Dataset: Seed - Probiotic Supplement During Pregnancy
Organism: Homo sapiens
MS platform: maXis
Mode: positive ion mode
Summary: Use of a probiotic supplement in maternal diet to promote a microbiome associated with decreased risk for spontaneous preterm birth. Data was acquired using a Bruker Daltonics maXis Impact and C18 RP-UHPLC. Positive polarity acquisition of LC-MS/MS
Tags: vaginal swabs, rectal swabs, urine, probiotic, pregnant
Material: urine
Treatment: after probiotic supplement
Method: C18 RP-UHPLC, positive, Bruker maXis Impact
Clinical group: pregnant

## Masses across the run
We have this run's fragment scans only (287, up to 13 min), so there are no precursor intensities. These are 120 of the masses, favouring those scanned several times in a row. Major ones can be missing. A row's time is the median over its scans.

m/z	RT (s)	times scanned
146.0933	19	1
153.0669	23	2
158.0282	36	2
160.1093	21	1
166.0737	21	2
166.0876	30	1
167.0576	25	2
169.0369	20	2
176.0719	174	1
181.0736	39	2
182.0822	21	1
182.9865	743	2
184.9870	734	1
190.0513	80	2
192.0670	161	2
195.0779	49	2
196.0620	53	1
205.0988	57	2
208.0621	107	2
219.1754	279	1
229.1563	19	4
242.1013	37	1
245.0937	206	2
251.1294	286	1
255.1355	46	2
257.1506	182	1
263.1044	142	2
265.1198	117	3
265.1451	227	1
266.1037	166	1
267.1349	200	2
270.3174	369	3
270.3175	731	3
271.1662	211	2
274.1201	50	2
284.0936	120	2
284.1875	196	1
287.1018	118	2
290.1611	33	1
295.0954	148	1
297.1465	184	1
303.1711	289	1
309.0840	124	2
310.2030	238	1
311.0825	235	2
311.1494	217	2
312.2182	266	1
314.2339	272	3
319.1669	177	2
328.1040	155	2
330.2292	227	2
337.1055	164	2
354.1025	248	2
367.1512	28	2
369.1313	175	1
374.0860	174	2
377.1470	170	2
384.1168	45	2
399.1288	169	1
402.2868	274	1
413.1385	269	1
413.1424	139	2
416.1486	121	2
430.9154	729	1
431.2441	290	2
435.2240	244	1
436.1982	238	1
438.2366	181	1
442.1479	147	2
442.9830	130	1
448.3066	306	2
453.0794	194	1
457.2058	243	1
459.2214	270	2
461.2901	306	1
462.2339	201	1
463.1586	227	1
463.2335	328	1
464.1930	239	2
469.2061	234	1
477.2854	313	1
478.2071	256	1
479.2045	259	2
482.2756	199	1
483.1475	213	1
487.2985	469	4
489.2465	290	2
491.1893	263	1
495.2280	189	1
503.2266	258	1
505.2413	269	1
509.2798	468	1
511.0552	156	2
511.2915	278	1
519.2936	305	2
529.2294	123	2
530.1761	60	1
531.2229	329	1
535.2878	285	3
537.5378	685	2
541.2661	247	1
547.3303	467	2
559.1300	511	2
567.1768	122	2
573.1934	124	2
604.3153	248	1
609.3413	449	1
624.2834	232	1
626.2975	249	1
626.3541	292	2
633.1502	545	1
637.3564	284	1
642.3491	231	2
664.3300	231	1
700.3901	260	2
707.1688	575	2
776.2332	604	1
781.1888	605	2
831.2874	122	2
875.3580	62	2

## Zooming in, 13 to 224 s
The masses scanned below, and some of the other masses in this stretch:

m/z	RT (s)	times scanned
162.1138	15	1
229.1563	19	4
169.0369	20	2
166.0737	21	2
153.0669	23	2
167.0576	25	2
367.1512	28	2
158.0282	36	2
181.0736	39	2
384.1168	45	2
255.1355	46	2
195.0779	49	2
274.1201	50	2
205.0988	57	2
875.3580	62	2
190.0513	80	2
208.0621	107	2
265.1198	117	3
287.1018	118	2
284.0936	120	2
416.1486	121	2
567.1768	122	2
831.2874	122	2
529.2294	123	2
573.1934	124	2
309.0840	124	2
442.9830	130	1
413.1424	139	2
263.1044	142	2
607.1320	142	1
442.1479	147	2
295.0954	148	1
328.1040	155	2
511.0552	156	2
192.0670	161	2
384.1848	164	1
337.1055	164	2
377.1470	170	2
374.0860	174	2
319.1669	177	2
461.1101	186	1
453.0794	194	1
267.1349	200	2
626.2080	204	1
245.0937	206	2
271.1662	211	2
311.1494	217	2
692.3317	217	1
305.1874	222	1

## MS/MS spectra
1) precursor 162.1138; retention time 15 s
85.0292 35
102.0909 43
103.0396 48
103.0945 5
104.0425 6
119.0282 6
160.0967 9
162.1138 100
Ion formula C7H16NO3+; adduct and structure open.
Assigned peaks: 85.0292 C4H5O2+; 102.0909 C5H12NO+ (C2H4O2 lost); 103.0396 C4H7O3+ (C3H9N lost); 162.1138 C7H16NO3+ precursor

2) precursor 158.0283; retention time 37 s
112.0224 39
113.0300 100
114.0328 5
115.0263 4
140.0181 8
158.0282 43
Ion formula C6H8NO2S+; adduct and structure open.
Assigned peaks: 112.0224 C5H6NS+ (CH2O2 lost); 140.0181 C6H6NOS+ (H2O lost); 158.0282 C6H8NO2S+ precursor

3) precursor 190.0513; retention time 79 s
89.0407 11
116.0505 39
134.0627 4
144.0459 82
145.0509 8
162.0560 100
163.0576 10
[M+H]+ of C10H7NO3, probably Kynurenic acid, O=C(O)c1cc(=O)c2ccccc2[nH]1.
Possible structures for C10H7NO3 [M+H]+ (probability): Kynurenic acid, O=C(O)c1cc(=O)c2ccccc2[nH]1, p=79%; 8-hydroxy-2-quinolinecarboxylic acid, O=C(O)c1ccc2cccc(O)c2n1, p=5%; none of these, p=16%
Assigned peaks: 116.0505 C8H6N+ (C2H2O3 lost); 144.0459 C9H6NO+ (CH2O2 lost); 162.0560 C9H8NO2+ (CO lost)

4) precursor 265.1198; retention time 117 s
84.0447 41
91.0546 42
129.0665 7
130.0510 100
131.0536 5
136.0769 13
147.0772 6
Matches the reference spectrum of Phenylacetylglutamine. Formula C13H16N2O4, ion [M+H]+, structure NC(=O)CCC(NC(=O)Cc1ccccc1)C(=O)O.
Assigned peaks: 84.0447 C4H6NO+; 91.0546 C7H7+ benzyl/tropylium; 129.0665 C5H9N2O2+; 130.0510 C5H8NO3+ from *C(CCC(N)=O)C(=O)O; 136.0769 C8H10NO+ from *NC(=O)Cc1ccccc1; 147.0772 C5H11N2O3+ from *NC(CCC(N)=O)C(=O)O

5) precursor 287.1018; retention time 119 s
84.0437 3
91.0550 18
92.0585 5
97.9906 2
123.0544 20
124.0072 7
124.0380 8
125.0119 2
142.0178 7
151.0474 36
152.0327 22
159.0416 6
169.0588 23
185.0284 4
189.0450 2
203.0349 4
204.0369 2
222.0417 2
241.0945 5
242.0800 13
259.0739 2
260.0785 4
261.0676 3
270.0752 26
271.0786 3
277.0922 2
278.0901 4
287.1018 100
Comes out with scan 4, and together they fit one molecule, C13H16N2O4, as [M+H]+ there and [M+Na]+ here. Best structure, with high confidence: Phenylacetylglutamine, NC(=O)CCC(NC(=O)Cc1ccccc1)C(=O)O (C13H16N2O4, [M+Na]+).
Possible structures for C13H16N2O4 [M+Na]+ (probability): Phenylacetylglutamine, NC(=O)CCC(NC(=O)Cc1ccccc1)C(=O)O, p=95%; none of these, p=5%
Assigned peaks: 91.0550 C7H7+ benzyl/tropylium; 123.0544 C4H8N2NaO+; 124.0380 C4H7NNaO2+; 152.0327 C5H7NNaO3+; 169.0588 C5H10N2NaO3+; 203.0349 C11H7O4+; 241.0945 C12H14N2NaO2+ (CH2O2 lost); 242.0800 C12H13NNaO3+ (CH3NO lost); 260.0785 C11H13N2NaO4+•; 270.0752 C13H13NNaO4+ (NH3 lost); 287.1018 C13H16N2NaO4+ precursor

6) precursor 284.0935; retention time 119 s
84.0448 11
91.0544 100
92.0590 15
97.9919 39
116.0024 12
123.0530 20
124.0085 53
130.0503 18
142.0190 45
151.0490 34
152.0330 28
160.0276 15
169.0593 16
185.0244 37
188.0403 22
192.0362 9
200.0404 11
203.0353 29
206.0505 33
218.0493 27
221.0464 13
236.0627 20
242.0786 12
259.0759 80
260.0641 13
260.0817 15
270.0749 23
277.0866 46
Small ions: 130.0503 C5H8NO3+, 91.0544 C7H7+, 84.0448 C4H6NO+. Often a marker: 91.0544 (benzyl or tropylium); isomers are possible.

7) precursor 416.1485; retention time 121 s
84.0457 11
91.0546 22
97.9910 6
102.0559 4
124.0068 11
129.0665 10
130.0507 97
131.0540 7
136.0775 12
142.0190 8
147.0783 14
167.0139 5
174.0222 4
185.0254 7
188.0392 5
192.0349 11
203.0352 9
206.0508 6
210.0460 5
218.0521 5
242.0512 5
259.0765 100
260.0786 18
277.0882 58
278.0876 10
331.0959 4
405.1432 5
Small ions: 136.0775 C8H10NO+, 130.0507 C5H8NO3+, 91.0546 C7H7+, 84.0457 C4H6NO+. Often a marker: 91.0546 (benzyl or tropylium); isomers are possible.

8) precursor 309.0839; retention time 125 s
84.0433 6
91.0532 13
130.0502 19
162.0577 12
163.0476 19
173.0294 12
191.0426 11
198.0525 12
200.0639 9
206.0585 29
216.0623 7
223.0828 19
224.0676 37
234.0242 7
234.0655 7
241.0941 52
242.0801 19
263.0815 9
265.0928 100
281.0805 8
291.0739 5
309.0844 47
Formula candidates: C12H13N4O6+ 0.39. Neutral losses: CO2 to 265.0928, C3H2O3 to 223.0828. Small ions: 130.0502 C5H8NO3+.

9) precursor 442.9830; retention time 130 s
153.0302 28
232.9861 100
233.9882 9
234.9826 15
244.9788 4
Reads as inorganic or metal-containing ion.

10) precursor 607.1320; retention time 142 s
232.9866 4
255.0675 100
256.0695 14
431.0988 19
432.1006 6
Likely formula C27H26O16 ([M+H]+, ion C27H27O16+).
Possible structures for C27H26O16 [M+H]+ (probability): Daidzein diglucuronide, O=C(O)C1OC(Oc2ccc(-c3coc4cc(OC5OC(C(=O)O)C(O)C(O)C5O)ccc4c3=O)cc2)C(O)C(O)C1O, p=12%; none of these, p=88%
Assigned peaks: 255.0675 C15H11O4+; 431.0988 C21H19O10+

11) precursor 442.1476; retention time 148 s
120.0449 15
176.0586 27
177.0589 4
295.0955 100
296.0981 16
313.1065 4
Putatively folic acid (C19H19N7O6, [M+H]+): Nc1nc(=O)c2nc(CNc3ccc(C(=O)NC(CCC(=O)O)C(=O)O)cc3)cnc2[nH]1.
Assigned peaks: 120.0449 C7H6NO+; 176.0586 C7H6N5O+ from *Cc1cnc2[nH]c(N)nc(=O)c2n1; 313.1065 C14H13N6O3+

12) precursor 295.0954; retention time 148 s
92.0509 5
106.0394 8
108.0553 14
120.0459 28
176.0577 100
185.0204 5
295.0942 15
Ion formula C14H11N6O2+; adduct and structure open.
Assigned peaks: 92.0509 C6H6N+; 106.0394 C5H4N3+; 108.0553 C5H6N3+; 120.0459 C7H6NO+; 176.0577 C7H6N5O+; 295.0942 C14H11N6O2+ precursor

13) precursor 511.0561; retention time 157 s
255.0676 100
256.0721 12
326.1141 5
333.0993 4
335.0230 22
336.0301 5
Likely formula C21H18O13S ([M+H]+, ion C21H19O13S+).
Possible structures for C21H18O13S [M+H]+ (probability): Daidzein 7-glucuronide-4'-sulfate, O=C(O)C1OC(Oc2ccc3c(=O)c(-c4ccc(OS(=O)(=O)O)cc4)coc3c2)C(O)C(O)C1O, p=23%; Daidzein 4'-glucuronide-7-sulfate, O=C(O)C1OC(Oc2ccc(-c3coc4cc(OS(=O)(=O)O)ccc4c3=O)cc2)C(O)C(O)C1O, p=6%; none of these, p=71%
Assigned peaks: 255.0676 C15H11O4+; 333.0993 C17H17O7+; 335.0230 C15H11O7S+

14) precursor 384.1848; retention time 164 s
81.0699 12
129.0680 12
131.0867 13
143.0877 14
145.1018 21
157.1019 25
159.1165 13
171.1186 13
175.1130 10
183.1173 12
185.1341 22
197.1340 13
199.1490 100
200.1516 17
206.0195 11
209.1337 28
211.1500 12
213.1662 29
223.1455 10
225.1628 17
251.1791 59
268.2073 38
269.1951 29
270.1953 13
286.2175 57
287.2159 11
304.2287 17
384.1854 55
Likely formula C19H29NO5S ([M+H]+, ion C19H30NO5S+).
Assigned peaks: 81.0699 C6H9+; 131.0867 C10H11+; 145.1018 C11H13+; 157.1019 C12H13+; 171.1186 C13H15+; 175.1130 C12H15O+; 183.1173 C14H15+; 185.1341 C14H17+; 197.1340 C15H17+; 199.1490 C15H19+; 209.1337 C16H17+; 211.1500 C16H19+; 213.1662 C16H21+; 269.1951 C16H29OS+; 286.2175 C19H28NO+ (H2O4S lost); 304.2287 C19H30NO2+ (SO3 lost); 384.1854 C19H30NO5S+ precursor

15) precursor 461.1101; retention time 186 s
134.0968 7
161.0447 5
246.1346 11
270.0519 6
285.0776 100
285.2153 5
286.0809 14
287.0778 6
Likely formula C22H20O11 ([M+H]+, ion C22H21O11+).
Assigned peaks: 161.0447 C6H9O5+; 285.0776 C16H13O5+; 287.0778 C12H15O8+

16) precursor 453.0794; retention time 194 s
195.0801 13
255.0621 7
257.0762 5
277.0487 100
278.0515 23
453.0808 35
Likely formula C21H18O10 ([M+Na]+, ion C21H18NaO10+).
Assigned peaks: 195.0801 C12H12NaO+; 277.0487 C15H10NaO4+; 453.0808 C21H18NaO10+ precursor

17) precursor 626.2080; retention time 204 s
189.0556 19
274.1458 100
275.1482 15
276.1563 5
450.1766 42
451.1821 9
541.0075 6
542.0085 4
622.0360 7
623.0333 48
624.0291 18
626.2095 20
Likely formula C28H35NO15 ([M+H]+, ion C28H36NO15+).
Assigned peaks: 189.0556 C11H9O3+; 274.1458 C16H20NO3+; 450.1766 C22H28NO9+; 626.2095 C28H36NO15+ precursor

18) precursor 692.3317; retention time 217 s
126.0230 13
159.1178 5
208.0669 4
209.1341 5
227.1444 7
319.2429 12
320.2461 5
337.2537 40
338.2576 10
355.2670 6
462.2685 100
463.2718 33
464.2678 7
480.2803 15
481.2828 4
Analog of Cholic acid glucuronide (CC(CCC(=O)O)C1CCC2C3C(O)CC4CC(OC5OC(C(=O)O)C(O)C(O)C5O)CCC4(C)C3CC(O)C12C); mass difference +107.0041, +C2H5NO2S. 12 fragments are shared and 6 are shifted. So [M+H]+ of C32H53NO13S. The scaffold is a hypothesis.
Assigned peaks: 159.1178 C12H15+; 209.1341 C16H17+; 227.1444 C16H19O+; 319.2429 C24H31+; 337.2537 C24H33O+

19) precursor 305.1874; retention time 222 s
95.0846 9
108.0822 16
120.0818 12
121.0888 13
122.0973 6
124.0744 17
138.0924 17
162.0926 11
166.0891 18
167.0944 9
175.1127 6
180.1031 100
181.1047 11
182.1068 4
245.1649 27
Ion formula C17H25N2O3+; adduct and structure open.
Assigned peaks: 108.0822 C7H10N+; 120.0818 C8H10N+; 121.0888 C8H11N+•; 122.0973 C8H12N+; 138.0924 C8H12NO+; 162.0926 C10H12NO+; 175.1127 C12H15O+; 180.1031 C10H14NO2+; 245.1649 C15H21N2O+ (C2H4O2 lost)

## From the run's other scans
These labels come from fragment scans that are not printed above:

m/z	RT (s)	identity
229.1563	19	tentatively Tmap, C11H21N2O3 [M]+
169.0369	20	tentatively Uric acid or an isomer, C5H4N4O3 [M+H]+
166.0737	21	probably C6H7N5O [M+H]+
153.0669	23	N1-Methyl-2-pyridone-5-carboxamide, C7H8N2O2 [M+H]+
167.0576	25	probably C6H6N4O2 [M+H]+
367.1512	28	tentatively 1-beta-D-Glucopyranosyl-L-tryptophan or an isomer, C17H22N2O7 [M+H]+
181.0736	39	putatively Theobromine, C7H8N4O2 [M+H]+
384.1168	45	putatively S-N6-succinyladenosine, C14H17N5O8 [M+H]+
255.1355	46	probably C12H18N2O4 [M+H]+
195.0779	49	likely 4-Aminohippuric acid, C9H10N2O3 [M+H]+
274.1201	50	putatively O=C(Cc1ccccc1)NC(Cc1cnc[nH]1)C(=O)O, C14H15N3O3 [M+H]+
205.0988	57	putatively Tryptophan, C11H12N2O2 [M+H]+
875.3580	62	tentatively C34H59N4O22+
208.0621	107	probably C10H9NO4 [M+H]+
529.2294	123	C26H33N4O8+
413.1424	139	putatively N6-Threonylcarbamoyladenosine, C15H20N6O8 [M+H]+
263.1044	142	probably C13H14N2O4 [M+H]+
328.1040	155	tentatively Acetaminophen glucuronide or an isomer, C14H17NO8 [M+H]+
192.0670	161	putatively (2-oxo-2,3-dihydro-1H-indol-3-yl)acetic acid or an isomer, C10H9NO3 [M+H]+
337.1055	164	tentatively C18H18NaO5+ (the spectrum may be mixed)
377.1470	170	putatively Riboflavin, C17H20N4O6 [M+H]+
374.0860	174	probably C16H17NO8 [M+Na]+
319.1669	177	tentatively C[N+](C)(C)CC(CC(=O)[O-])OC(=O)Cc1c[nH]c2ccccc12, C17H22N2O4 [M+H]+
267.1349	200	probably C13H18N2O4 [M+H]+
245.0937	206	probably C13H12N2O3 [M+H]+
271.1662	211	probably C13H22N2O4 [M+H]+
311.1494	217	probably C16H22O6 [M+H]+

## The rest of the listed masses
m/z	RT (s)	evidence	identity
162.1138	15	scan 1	C7H16NO3+
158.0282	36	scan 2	C6H8NO2S+
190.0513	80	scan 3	likely Kynurenic acid, C10H7NO3 [M+H]+
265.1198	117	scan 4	putatively Phenylacetylglutamine, C13H16N2O4 [M+H]+
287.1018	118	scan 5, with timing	probably [M+Na]+ of the molecule that gives 265.1198 (putatively Phenylacetylglutamine)
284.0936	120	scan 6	unknown
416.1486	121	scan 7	unknown
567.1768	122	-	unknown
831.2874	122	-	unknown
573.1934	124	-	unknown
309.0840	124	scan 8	unknown
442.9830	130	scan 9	probably an inorganic or metal-containing ion
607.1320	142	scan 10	probably C27H26O16 [M+H]+
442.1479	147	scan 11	putatively folic acid, C19H19N7O6 [M+H]+
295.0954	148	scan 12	C14H11N6O2+
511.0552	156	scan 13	probably C21H18O13S [M+H]+
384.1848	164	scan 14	probably C19H29NO5S [M+H]+
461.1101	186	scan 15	probably C22H20O11 [M+H]+
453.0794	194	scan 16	probably C21H18O10 [M+Na]+
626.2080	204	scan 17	probably C28H35NO15 [M+H]+
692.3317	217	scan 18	probably C32H53NO13S [M+H]+
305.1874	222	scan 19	C17H25N2O3+

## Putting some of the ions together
- At 117 s, 2 masses probably come from one molecule, putatively Phenylacetylglutamine (C13H16N2O4): 265.1198 [M+H]+ and 287.1018 [M+Na]+.